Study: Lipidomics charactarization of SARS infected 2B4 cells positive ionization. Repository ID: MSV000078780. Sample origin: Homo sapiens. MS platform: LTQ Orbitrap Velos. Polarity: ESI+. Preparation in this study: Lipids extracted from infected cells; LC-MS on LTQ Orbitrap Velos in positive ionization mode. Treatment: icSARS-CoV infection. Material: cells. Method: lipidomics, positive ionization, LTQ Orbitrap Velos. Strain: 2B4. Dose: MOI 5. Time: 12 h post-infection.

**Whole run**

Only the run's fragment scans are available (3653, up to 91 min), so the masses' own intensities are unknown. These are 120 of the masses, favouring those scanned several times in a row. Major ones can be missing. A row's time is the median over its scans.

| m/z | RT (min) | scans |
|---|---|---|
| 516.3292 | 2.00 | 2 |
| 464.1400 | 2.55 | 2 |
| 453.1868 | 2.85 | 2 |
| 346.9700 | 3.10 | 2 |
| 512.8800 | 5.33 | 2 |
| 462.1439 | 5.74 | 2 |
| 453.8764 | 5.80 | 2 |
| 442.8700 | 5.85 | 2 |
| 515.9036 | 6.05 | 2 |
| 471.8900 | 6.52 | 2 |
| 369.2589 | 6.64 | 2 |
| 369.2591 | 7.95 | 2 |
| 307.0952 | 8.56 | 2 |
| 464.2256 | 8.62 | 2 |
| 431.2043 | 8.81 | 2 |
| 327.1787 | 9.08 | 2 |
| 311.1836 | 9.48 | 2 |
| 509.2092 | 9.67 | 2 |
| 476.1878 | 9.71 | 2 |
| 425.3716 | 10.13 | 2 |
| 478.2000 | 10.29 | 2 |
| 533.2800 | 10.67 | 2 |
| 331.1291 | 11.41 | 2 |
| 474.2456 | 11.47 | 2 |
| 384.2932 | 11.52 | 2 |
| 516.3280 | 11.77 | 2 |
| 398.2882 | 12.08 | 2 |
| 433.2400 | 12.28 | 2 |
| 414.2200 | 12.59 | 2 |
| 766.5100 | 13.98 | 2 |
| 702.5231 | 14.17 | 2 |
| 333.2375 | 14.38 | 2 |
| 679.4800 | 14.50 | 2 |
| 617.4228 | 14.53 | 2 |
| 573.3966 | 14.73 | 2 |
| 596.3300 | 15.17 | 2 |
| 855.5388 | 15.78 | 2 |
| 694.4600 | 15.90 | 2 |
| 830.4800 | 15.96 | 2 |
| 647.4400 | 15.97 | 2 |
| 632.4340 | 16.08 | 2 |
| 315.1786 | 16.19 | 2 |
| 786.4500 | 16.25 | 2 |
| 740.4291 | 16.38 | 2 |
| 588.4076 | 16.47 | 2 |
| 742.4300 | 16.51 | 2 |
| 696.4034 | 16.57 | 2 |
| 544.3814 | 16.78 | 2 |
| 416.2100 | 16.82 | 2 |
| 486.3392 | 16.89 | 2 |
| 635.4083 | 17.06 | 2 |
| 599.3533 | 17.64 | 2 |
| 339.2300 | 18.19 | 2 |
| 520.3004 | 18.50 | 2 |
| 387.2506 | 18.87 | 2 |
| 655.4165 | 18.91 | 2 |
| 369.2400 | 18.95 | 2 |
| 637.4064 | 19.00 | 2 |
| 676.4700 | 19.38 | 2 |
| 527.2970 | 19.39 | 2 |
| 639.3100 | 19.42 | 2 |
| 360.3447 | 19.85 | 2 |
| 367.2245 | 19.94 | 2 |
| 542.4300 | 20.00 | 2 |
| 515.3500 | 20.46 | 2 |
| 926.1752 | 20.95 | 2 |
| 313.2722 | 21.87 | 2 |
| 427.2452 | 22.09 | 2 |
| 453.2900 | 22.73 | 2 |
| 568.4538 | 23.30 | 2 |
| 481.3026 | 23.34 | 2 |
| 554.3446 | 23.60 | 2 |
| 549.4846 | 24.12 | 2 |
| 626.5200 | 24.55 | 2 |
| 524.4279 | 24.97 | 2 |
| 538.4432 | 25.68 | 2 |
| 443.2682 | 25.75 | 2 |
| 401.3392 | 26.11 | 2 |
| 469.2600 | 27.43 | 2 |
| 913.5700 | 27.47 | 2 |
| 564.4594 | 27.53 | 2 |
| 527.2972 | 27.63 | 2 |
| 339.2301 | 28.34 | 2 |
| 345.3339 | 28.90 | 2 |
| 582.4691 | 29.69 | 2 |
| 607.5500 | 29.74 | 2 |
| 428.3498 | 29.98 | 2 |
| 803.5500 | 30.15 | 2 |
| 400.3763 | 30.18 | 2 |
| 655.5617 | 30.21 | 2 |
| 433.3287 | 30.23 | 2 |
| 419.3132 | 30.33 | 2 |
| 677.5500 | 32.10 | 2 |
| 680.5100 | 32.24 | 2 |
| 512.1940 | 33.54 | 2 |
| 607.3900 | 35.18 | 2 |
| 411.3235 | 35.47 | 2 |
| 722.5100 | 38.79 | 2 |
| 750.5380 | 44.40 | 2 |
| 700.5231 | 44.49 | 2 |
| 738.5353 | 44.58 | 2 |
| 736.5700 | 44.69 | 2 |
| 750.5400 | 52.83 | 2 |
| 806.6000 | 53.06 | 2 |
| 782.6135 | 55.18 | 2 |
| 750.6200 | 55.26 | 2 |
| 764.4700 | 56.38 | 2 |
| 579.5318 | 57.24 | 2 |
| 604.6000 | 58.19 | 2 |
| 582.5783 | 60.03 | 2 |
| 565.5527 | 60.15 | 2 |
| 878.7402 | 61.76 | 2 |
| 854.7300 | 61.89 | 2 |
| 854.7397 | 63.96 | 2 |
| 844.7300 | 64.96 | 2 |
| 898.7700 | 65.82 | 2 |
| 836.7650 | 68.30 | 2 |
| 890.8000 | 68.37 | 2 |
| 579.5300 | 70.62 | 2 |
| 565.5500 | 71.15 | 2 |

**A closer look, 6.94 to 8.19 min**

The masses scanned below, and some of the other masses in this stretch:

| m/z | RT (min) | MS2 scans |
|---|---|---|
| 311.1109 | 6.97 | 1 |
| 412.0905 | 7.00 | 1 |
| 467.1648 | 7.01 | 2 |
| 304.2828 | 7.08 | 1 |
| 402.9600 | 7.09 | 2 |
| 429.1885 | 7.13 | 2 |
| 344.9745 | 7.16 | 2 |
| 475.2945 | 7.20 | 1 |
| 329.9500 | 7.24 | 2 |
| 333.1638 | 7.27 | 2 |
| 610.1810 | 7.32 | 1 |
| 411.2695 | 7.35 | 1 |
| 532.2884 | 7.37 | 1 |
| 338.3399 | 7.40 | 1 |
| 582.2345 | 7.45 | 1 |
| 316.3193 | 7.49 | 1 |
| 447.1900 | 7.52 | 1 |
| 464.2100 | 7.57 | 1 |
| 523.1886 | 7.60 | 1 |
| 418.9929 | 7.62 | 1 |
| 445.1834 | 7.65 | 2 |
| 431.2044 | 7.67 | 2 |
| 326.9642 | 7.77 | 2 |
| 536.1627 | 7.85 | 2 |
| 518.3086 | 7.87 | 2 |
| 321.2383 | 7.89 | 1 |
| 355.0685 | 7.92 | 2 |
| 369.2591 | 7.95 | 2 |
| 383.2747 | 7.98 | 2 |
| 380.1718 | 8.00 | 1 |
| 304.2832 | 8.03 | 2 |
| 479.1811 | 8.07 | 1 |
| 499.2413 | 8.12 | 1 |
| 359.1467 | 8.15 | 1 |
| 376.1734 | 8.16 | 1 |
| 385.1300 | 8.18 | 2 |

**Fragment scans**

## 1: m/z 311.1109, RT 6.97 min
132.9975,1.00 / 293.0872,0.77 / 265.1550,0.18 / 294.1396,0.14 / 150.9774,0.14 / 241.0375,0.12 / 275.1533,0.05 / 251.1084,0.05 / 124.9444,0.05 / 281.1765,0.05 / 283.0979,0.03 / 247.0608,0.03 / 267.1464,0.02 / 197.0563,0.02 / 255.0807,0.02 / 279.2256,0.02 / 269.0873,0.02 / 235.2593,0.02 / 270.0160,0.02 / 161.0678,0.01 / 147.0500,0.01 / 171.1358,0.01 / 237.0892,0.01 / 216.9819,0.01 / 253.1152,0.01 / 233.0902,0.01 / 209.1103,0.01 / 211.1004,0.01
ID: Best ion formula, uncertain: C16H15N4O3+. A better scan would help confirm this. Some main peaks are unassigned, so the spectrum may be mixed.

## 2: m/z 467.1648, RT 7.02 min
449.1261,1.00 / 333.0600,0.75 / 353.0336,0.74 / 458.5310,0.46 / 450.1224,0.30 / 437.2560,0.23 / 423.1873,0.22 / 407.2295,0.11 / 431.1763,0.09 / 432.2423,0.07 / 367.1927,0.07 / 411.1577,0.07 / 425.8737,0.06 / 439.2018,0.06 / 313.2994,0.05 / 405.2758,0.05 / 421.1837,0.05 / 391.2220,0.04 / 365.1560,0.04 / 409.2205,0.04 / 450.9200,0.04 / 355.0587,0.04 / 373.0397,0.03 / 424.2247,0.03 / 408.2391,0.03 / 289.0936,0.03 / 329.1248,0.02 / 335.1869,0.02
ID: Best ion formula, uncertain: C24H28NaO8+. Some main peaks are unassigned, so the spectrum may be mixed.

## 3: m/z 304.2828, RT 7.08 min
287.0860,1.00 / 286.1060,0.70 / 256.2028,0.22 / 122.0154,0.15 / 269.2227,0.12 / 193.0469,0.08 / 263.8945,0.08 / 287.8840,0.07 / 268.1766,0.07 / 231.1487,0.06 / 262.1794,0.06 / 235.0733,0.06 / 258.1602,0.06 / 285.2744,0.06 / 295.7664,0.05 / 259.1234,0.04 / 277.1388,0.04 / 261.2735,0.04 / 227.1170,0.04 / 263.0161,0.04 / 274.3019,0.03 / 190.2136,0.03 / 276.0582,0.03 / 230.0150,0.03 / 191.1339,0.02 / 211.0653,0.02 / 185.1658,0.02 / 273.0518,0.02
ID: The ion is C17H38NO3+. A better scan would help confirm this. Some main peaks are unassigned, so the spectrum may be mixed.

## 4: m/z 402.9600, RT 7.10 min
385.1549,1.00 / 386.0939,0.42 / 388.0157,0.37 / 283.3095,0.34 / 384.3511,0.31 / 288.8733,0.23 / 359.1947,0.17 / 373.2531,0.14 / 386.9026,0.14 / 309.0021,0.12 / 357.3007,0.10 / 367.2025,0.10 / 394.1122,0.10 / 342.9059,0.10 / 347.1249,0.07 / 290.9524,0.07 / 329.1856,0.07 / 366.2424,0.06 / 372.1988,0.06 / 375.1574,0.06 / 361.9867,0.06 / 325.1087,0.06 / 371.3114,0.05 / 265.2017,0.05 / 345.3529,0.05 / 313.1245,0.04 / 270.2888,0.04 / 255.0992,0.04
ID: Reads as inorganic or metal-containing ion. A better scan would help confirm this. Confidence 0.74.

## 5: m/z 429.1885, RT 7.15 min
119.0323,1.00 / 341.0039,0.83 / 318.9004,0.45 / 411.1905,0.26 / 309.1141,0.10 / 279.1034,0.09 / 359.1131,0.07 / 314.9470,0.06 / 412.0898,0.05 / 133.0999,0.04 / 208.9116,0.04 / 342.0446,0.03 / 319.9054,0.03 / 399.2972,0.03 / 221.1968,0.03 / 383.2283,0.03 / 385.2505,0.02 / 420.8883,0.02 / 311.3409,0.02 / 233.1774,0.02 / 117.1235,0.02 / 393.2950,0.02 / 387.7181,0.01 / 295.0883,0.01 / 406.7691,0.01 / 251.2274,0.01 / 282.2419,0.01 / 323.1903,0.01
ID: Reads as metal adduct ion. A better scan would help confirm this. Confidence 0.95.

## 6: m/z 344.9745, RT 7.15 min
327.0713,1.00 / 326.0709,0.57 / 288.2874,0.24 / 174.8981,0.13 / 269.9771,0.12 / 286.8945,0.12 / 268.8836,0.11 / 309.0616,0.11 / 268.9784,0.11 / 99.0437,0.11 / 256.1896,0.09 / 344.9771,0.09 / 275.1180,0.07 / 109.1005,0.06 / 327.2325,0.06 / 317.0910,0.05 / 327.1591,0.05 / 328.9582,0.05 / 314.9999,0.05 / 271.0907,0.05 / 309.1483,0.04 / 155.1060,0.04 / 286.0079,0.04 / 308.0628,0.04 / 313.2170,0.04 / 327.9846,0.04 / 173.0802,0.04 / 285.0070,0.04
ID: Low-mass fragments fit 109.1005 C8H13+, 99.0437 C5H7O2+.

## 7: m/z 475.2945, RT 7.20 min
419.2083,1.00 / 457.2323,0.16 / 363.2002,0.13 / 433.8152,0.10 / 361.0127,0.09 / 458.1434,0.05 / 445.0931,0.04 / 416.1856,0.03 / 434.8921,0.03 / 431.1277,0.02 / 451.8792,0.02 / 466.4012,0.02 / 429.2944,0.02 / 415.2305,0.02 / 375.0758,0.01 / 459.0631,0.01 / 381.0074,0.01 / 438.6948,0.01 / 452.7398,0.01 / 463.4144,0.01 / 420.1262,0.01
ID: Best ion formula, uncertain: C28H44O4P+. A better scan would help confirm this. Some main peaks are unassigned, so the spectrum may be mixed.

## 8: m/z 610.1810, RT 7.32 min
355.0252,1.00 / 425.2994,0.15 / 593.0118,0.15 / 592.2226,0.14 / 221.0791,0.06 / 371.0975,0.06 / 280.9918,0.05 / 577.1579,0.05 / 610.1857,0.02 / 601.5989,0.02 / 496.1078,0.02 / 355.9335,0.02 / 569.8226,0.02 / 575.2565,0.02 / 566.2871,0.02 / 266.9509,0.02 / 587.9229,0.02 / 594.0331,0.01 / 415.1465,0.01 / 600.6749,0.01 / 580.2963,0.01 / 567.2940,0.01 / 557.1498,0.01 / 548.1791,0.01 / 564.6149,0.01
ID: Reads as siloxane background ion. A better scan would help confirm this. Confidence 0.93.

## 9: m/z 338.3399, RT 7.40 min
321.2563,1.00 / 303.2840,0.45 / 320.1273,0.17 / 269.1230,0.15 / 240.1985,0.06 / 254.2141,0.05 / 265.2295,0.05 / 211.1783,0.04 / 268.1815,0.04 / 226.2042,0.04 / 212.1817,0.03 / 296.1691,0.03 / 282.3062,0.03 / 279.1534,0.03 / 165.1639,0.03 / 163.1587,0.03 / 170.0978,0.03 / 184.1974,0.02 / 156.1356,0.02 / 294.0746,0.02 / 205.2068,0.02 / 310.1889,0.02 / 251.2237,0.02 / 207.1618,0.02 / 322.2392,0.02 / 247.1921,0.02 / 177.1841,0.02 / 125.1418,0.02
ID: Best ion formula, uncertain: C22H44NO+. A better scan would help confirm this. Some main peaks are unassigned, so the spectrum may be mixed.

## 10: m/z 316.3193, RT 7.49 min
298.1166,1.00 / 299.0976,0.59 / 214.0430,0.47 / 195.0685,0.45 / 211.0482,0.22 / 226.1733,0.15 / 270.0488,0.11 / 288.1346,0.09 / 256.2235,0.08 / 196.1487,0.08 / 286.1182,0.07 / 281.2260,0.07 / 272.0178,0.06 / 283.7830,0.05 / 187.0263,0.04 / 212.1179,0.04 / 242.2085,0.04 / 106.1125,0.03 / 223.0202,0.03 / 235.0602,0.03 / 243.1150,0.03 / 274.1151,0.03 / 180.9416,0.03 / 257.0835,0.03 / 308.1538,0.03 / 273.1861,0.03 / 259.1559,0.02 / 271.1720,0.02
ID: Best ion formula, uncertain: C19H42NO2+. Some main peaks are unassigned, so the spectrum may be mixed.

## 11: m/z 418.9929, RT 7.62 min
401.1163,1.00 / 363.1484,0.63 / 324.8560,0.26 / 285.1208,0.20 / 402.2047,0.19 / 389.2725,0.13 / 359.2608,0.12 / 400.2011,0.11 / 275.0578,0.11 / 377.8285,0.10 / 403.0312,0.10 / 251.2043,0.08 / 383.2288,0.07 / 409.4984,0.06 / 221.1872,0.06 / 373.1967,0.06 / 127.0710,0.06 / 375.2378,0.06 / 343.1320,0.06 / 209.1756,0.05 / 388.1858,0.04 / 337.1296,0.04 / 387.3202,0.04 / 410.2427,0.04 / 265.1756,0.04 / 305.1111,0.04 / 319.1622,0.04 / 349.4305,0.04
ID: Reads as inorganic or metal-containing ion. A better scan would help confirm this. Confidence 0.78.

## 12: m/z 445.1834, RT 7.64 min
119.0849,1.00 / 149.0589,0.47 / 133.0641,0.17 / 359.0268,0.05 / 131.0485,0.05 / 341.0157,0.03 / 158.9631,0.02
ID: C24H29O8+; most likely C24H28O8 as [M+H]+. No structure assigned. Confidence 0.91.
Peak formulas, by exact mass: 149.0589 = C9H9O2+; 133.0641 = C9H9O+; 131.0485 = C9H7O+; 119.0849 = C9H11+

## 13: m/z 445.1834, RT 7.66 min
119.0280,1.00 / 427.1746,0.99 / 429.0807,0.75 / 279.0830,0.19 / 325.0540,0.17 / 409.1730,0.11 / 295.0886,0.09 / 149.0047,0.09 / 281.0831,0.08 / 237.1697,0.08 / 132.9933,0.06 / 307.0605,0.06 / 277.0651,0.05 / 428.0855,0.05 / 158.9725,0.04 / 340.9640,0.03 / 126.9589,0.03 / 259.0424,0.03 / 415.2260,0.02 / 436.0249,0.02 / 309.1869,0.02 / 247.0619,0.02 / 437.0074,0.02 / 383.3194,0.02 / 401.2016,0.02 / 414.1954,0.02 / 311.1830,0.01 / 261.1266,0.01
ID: The ion is C24H29O8+. A better scan would help confirm this. Some main peaks are unassigned, so the spectrum may be mixed.

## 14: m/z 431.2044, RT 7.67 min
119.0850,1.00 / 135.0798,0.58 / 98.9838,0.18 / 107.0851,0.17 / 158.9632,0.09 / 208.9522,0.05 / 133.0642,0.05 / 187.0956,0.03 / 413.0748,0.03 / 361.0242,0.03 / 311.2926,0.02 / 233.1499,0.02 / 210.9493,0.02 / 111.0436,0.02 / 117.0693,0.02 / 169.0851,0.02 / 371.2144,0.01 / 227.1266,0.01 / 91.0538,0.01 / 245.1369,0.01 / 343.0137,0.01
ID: The ion is C24H31O7+. Confidence 0.98.
Peak formulas, by exact mass: 135.0798 = C9H11O+; 133.0642 = C9H9O+; 119.0850 = C9H11+; 107.0851 = C8H11+

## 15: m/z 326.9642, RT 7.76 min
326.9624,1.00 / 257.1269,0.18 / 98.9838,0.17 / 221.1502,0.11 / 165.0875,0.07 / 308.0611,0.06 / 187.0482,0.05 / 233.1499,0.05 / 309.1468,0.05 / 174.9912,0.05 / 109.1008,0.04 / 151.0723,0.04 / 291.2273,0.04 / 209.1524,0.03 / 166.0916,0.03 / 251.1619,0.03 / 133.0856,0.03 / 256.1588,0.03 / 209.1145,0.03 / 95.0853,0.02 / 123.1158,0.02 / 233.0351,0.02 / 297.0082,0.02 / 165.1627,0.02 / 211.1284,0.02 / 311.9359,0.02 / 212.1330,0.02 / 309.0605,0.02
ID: Low-mass fragments fit 123.1158 C9H15+, 109.1008 C8H13+, 95.0853 C7H11+.

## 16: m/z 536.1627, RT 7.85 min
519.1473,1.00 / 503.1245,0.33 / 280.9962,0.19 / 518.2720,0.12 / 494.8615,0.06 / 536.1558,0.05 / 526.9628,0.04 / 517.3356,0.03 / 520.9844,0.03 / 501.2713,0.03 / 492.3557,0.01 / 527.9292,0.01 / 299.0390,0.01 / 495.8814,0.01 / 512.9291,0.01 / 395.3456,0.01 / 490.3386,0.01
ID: Reads as siloxane background ion. A better scan would help confirm this. Confidence 0.93.

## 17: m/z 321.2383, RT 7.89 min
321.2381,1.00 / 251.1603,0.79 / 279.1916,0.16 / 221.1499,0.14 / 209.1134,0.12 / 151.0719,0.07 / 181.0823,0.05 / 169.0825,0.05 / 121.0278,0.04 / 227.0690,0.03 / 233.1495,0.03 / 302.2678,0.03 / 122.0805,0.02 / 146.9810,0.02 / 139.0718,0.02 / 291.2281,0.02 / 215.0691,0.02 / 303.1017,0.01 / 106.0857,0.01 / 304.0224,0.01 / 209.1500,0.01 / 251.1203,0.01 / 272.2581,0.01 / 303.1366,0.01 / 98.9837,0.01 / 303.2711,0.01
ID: Losses from the precursor: C3H6 to 279.1916. Ranked ion formulas (unconfirmed): C18H34NaO3+, score 0.13.

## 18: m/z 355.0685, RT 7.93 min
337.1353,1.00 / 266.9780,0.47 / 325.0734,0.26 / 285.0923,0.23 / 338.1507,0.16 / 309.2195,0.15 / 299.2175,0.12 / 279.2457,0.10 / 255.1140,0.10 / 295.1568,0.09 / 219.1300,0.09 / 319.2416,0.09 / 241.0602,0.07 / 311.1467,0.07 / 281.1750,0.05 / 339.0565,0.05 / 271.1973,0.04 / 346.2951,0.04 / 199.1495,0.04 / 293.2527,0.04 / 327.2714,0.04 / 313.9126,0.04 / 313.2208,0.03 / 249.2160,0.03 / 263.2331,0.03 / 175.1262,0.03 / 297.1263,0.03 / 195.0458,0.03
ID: Reads as siloxane background ion. A better scan would help confirm this. Confidence 0.93.

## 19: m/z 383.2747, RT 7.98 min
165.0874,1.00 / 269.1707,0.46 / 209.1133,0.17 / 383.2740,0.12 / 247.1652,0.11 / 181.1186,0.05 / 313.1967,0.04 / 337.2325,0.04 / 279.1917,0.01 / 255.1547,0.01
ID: Ranked ion formulas (unconfirmed): C20H40NaO5+, score 0.17.

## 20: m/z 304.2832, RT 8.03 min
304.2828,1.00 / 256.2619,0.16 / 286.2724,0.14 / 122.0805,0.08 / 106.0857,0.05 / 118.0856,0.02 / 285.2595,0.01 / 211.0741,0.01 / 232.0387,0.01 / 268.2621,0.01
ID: Tentatively N,N-bis(2-hydroxyethyl)tridecan-1-amine oxide, CCCCCCCCCCCCC[N+]([O-])(CCO)CCO or a related isomer (C17H37NO3, [M+H]+). Confidence 0.51. Likely class: Organonitrogen compounds.
Ranked candidates for C17H37NO3 [M+H]+: N,N-bis(2-hydroxyethyl)tridecan-1-amine oxide, CCCCCCCCCCCCC[N+]([O-])(CCO)CCO (38%); none of these (62%)
Peak formulas, by exact mass: 304.2828 = C17H38NO3+ precursor; 286.2724 = C17H36NO2+ loss of H2O; 256.2619 = C16H34NO+ loss of CH4O2; 122.0805 = C4H12NO3+; 118.0856 = C5H12NO2+; 106.0857 = C4H12NO2+

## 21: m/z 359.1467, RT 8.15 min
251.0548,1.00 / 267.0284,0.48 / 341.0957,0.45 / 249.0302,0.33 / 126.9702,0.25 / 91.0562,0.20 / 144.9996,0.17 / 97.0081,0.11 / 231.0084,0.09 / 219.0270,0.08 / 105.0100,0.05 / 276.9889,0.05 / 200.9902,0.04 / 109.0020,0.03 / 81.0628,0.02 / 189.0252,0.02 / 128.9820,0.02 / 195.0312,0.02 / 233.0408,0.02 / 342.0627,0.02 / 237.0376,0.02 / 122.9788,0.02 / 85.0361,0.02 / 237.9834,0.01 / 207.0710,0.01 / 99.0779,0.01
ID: Best ion formula, uncertain: C20H23O6+. Some main peaks are unassigned, so the spectrum may be mixed.

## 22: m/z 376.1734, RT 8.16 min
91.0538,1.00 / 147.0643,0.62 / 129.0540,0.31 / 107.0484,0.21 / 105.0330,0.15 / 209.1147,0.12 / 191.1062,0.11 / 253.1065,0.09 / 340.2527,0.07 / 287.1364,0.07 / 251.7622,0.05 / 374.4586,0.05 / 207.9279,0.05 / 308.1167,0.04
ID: C20H26NO6+; most likely C20H22O6 as [M+NH4]+. No structure assigned. Confidence 0.83.
Ranked candidates for C20H22O6 [M+NH4]+: OCC(O)C1OC(c2ccccc2)OC2COC(c3ccccc3)OC21 (13%); OC1COC(c2ccccc2)OC1C(O)C1COC(c2ccccc2)O1 (8%); OCC1OC(c2ccccc2)OC2C(CO)OC(c3ccccc3)OC12 (8%); OC(C1COC(c2ccccc2)O1)C(O)C1COC(c2ccccc2)O1 (7%); OC1COC(c2ccccc2)OC(C2COC(c3ccccc3)O2)C1O (5%); none of these (59%)
Peak formulas, by exact mass: 253.1065 = C13H17O5+; 191.1062 = C12H15O2+; 147.0643 = C6H11O4+; 129.0540 = C6H9O3+; 107.0484 = C7H7O+; 105.0330 = C7H5O+; 91.0538 = C7H7+

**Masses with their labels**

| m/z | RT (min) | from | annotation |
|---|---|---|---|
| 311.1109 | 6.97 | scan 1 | tentatively C16H15N4O3+ (the spectrum may be mixed) |
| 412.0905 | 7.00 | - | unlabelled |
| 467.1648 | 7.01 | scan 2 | tentatively C24H28NaO8+ (the spectrum may be mixed) |
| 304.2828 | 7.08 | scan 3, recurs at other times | probably C17H38NO3+ (the spectrum may be mixed) (perhaps background, or a peak's tail) |
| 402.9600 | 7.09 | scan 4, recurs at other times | probably an inorganic or metal-containing ion (perhaps background, or a peak's tail) |
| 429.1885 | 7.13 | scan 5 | probably a metal adduct ion |
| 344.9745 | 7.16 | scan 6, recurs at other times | unlabelled (perhaps background, or a peak's tail) |
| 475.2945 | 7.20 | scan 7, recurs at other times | tentatively C28H44O4P+ (the spectrum may be mixed) (perhaps background, or a peak's tail) |
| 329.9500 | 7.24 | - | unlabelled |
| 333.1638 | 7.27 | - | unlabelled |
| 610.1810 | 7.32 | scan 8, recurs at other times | probably a siloxane background ion (perhaps background, or a peak's tail) |
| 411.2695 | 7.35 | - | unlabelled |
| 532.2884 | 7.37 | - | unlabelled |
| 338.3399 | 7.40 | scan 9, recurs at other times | tentatively C22H44NO+ (the spectrum may be mixed) (perhaps background, or a peak's tail) |
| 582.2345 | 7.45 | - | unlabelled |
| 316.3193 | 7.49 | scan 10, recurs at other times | tentatively C19H42NO2+ (the spectrum may be mixed) (perhaps background, or a peak's tail) |
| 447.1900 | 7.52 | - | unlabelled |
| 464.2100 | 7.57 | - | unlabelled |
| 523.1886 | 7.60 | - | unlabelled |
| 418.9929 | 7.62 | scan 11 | probably an inorganic or metal-containing ion |
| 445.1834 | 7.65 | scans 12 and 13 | probably C24H28O8 [M+H]+ |
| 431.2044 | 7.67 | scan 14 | C24H31O7+ |
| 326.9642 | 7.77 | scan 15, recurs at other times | unlabelled (perhaps background, or a peak's tail) |
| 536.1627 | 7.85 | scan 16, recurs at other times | probably a siloxane background ion (perhaps background, or a peak's tail) |
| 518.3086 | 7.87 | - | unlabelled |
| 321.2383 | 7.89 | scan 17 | unlabelled |
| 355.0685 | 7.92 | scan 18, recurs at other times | probably a siloxane background ion (perhaps background, or a peak's tail) |
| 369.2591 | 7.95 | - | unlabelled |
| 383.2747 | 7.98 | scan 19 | unlabelled |
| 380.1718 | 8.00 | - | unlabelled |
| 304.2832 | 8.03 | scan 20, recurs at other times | tentatively N,N-bis(2-hydroxyethyl)tridecan-1-amine oxide or an isomer, C17H37NO3 [M+H]+, usually a lab contaminant (perhaps background, or a peak's tail) |
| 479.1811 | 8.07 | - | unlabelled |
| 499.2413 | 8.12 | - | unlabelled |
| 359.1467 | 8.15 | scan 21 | tentatively C20H23O6+ (the spectrum may be mixed) |
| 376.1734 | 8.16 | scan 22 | probably C20H22O6 [M+NH4]+ |
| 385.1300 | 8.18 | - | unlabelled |